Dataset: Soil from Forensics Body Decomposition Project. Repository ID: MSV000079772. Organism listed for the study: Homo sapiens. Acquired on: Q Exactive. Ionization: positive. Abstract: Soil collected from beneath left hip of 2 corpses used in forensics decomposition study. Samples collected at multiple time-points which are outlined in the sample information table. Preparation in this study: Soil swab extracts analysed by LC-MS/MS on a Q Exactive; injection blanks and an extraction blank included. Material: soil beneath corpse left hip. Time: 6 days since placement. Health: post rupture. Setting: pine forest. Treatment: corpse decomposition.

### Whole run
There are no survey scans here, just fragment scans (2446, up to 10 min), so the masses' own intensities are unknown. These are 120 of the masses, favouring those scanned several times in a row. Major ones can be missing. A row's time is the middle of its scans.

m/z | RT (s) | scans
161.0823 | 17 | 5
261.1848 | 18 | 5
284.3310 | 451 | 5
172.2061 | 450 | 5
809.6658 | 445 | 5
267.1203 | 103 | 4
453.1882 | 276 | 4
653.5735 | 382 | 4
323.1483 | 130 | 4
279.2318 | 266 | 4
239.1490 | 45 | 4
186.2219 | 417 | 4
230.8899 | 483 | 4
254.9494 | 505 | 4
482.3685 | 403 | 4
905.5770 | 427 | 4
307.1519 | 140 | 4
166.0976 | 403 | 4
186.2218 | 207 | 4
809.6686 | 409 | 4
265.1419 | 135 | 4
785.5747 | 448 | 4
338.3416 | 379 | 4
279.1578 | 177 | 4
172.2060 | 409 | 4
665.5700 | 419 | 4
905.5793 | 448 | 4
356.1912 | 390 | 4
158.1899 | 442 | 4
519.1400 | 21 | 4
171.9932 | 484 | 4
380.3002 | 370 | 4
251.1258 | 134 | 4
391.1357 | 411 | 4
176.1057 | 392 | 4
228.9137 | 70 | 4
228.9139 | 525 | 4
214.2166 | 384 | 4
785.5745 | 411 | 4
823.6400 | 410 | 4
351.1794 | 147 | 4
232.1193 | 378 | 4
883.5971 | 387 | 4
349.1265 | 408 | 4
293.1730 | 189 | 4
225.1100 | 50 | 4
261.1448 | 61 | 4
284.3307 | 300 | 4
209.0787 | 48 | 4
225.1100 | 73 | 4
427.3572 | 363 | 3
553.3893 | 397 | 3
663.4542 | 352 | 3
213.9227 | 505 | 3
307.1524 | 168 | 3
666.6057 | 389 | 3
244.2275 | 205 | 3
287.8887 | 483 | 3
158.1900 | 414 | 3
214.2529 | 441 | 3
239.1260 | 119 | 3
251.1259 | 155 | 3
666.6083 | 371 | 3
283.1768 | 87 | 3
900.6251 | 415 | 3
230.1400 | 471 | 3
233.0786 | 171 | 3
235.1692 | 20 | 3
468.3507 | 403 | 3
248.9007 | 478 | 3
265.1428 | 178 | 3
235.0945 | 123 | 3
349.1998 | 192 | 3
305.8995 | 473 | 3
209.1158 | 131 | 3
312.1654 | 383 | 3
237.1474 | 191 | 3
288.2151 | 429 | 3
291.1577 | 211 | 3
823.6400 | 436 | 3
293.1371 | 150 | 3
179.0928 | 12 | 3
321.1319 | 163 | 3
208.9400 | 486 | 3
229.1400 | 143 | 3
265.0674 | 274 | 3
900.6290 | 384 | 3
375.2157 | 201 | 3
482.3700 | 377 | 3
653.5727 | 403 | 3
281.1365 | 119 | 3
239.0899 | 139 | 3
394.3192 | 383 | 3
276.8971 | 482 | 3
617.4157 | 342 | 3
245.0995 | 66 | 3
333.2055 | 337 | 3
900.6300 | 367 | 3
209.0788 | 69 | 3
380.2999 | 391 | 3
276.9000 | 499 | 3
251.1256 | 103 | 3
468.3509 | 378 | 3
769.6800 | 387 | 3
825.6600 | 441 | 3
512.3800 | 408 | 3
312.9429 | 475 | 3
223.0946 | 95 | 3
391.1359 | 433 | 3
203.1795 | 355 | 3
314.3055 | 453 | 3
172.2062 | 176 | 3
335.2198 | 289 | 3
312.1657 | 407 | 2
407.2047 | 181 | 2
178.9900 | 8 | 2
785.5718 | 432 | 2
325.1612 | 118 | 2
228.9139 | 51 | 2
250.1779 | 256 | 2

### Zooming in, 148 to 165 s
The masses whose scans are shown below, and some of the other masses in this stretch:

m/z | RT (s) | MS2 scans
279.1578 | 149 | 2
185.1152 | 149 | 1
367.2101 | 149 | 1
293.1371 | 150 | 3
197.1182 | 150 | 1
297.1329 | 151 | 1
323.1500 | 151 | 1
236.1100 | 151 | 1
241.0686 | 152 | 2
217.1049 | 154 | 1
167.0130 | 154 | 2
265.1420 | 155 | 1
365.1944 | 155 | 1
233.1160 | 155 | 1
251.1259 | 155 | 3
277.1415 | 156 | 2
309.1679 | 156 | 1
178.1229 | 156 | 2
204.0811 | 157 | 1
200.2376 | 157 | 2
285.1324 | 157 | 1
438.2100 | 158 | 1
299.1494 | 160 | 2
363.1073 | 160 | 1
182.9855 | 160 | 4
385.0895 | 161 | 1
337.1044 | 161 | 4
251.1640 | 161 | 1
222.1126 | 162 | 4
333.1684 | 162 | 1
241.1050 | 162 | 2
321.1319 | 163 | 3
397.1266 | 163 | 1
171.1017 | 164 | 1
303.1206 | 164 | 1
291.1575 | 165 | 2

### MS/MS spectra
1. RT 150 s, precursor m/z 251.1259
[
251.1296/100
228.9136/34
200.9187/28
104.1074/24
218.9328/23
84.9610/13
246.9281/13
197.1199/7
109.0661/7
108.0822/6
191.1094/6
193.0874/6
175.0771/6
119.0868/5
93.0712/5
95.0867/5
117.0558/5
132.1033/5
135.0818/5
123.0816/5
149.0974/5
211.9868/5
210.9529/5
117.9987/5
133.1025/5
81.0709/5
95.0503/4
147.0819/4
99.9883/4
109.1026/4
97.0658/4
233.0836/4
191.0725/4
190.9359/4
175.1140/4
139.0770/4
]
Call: Best ion formula, uncertain: C14H19O4+. This spectrum alone may not be enough to confirm it. Much of the strong signal is not assigned to this ion.

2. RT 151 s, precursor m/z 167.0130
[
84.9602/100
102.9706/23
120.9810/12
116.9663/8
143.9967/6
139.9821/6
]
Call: Reads as inorganic or metal-containing ion. (p = 0.80)

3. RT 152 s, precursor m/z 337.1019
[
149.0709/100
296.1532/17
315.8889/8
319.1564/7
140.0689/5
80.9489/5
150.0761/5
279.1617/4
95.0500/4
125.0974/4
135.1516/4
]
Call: Candidate ion formulas, none certain: C15H17N2O7+, score 0.11. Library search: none.

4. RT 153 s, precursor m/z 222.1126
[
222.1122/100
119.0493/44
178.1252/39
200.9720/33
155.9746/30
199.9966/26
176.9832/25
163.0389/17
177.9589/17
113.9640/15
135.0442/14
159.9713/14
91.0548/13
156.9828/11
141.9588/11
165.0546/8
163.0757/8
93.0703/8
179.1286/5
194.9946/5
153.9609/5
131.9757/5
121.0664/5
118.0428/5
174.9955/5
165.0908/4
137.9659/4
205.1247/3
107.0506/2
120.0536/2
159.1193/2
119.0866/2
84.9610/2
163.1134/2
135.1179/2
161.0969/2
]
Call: The ion is C12H16NO3+.

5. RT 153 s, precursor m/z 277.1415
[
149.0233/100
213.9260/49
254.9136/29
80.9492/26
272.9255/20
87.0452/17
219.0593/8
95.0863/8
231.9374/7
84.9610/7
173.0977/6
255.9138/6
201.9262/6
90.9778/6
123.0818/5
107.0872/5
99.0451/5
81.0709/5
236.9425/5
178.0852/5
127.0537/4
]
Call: Best ion formula, uncertain: C16H21O4+. This spectrum alone may not be enough to confirm it.

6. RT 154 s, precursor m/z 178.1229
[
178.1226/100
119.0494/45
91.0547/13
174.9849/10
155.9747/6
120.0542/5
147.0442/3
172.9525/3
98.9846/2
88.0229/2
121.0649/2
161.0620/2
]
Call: The ion is C11H16NO+. (p = 1.00).
Annotated peaks:
  m/z 178.1226 precursor
  m/z 121.0649 C8H9O+ (C3H7N lost)
  m/z 119.0494 C8H7O+ (C3H9N lost)
  m/z 91.0547 C7H7+ (C4H9NO lost)

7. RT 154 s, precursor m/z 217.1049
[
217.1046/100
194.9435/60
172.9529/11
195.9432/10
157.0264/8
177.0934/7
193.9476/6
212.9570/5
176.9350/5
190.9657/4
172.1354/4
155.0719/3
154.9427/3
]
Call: Reads as inorganic or metal-containing ion. (p = 0.80)

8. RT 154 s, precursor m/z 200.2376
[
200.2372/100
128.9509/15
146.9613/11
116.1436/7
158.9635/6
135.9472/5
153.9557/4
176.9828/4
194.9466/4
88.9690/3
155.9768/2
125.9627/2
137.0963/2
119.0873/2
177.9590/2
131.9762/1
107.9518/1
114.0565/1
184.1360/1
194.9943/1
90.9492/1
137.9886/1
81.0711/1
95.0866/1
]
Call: Reads as inorganic or metal-containing ion. (p = 0.80)

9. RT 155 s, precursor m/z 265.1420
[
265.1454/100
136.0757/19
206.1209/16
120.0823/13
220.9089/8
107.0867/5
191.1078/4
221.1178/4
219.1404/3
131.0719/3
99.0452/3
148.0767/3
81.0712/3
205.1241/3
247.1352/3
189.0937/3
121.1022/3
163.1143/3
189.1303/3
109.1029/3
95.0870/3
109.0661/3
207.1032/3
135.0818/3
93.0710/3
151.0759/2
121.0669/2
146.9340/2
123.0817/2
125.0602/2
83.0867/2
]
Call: Fragments with one fitting formula: 123.0817 C8H11O+, 121.1022 C9H13+, 109.0661 C7H9O+, 107.0867 C8H11+, 99.0452 C5H7O2+, 93.0710 C7H9+, 83.0867 C6H11+. No confident formula. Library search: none.

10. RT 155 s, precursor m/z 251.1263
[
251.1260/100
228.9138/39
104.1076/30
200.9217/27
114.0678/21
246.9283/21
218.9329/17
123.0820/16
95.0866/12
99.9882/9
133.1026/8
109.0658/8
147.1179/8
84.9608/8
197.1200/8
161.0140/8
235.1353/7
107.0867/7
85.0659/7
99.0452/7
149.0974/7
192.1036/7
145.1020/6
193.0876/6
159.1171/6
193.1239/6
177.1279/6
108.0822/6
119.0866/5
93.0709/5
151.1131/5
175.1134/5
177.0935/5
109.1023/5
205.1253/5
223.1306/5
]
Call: Best ion formula, uncertain: C12H20NaO4+. Another ion of the same compound would help confirm this.

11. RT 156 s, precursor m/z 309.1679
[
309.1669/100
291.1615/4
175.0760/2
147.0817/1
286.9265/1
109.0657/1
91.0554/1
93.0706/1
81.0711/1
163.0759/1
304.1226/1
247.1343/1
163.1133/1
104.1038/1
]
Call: Fragments with one fitting formula: 109.0657 C7H9O+, 93.0706 C7H9+, 91.0554 C7H7+, 81.0711 C6H9+. Possible markers: 91.0554 (benzyl or tropylium). Candidate ion formulas, none certain: C17H25O5+, score 0.34. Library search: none.

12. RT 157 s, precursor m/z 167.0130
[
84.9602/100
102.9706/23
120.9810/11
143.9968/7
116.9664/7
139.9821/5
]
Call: Reads as inorganic or metal-containing ion. (p = 0.80)

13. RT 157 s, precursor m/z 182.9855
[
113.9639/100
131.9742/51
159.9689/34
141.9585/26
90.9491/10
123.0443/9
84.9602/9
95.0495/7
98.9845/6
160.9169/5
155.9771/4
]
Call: Reads as inorganic or metal-containing ion. (p = 0.80)

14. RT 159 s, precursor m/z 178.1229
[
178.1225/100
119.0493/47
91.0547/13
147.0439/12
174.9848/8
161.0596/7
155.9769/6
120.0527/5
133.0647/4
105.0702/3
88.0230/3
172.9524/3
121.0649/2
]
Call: The ion is C11H16NO+. (p = 1.00).
Annotated peaks:
  m/z 178.1225 precursor
  m/z 133.0647 C9H9O+ (C2H7N lost)
  m/z 121.0649 C8H9O+ (C3H7N lost)
  m/z 119.0493 C8H7O+ (C3H9N lost)
  m/z 105.0702 C8H9+ (C3H7NO lost)
  m/z 91.0547 C7H7+ (C4H9NO lost)

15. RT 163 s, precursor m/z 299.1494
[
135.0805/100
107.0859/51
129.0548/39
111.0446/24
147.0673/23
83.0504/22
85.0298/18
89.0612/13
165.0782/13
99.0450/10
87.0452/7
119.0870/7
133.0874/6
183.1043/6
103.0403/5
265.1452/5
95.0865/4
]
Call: C15H23O6+; most likely C15H22O6 as [M+H]+. No structure assigned. (p = 0.97).
Possible structures for C15H22O6 [M+H]+ (probability):
  Cc1ccc(C2OCC(O)C(C(O)C(O)CO)O2)cc1C (17%)
  Cc1ccc(C2OC(CO)C(O)C(C(O)CO)O2)cc1C (8%)
  Cc1ccc(C2OCC(O)C(C(O)C(O)CO)O2)c(C)c1 (6%)
  not listed (69%)
Annotated peaks:
  m/z 135.0805 C9H11O+
  m/z 129.0548 C6H9O3+
  m/z 111.0446 C6H7O2+
  m/z 107.0859 C8H11+
  m/z 99.0450 C5H7O2+
  m/z 95.0865 C7H11+
  m/z 87.0452 C4H7O2+

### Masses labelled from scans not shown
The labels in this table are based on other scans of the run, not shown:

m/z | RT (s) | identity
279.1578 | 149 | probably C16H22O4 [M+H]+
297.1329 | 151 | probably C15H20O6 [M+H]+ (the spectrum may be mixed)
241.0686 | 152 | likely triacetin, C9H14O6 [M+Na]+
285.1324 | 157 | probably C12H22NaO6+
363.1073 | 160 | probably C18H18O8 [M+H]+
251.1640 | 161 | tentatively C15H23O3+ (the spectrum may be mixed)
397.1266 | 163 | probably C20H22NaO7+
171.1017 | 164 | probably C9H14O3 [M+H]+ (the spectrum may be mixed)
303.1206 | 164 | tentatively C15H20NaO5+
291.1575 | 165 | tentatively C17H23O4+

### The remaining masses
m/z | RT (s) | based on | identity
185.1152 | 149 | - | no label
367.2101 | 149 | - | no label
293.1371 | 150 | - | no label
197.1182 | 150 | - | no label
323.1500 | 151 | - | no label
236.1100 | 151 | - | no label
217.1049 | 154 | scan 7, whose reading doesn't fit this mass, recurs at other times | no label (perhaps background, or a peak's tail)
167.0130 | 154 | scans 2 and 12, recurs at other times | probably an inorganic or metal-containing ion (perhaps background, or a peak's tail)
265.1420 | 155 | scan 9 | no label
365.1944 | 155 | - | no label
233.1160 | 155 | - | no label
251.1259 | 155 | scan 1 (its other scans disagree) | tentatively C14H19O4+ (the spectrum may be mixed)
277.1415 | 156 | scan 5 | tentatively C16H21O4+
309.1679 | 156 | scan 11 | no label
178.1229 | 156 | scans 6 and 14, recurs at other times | C11H16NO+ (perhaps background, or a peak's tail)
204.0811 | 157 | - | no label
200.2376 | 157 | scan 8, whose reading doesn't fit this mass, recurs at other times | no label (perhaps background, or a peak's tail)
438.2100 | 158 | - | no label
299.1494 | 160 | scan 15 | probably C15H22O6 [M+H]+
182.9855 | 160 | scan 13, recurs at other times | probably an inorganic or metal-containing ion (perhaps background, or a peak's tail)
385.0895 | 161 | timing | probably [M+Na]+ of the molecule that gives 363.1073 (C18H18O8)
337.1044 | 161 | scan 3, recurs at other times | no label (perhaps background, or a peak's tail)
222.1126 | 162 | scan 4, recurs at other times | probably C12H16NO3+ (perhaps background, or a peak's tail)
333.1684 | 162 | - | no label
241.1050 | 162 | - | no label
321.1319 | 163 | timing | probably [M+Na]+ of the molecule that gives 299.1494 (C15H22O6)

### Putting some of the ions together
- At 160 s, 2 masses probably come from one molecule, C15H22O6: 299.1494 [M+H]+ and 321.1319 [M+Na]+.
- At 160 s, 2 masses probably come from one molecule, C18H18O8: 363.1073 [M+H]+ and 385.0895 [M+Na]+.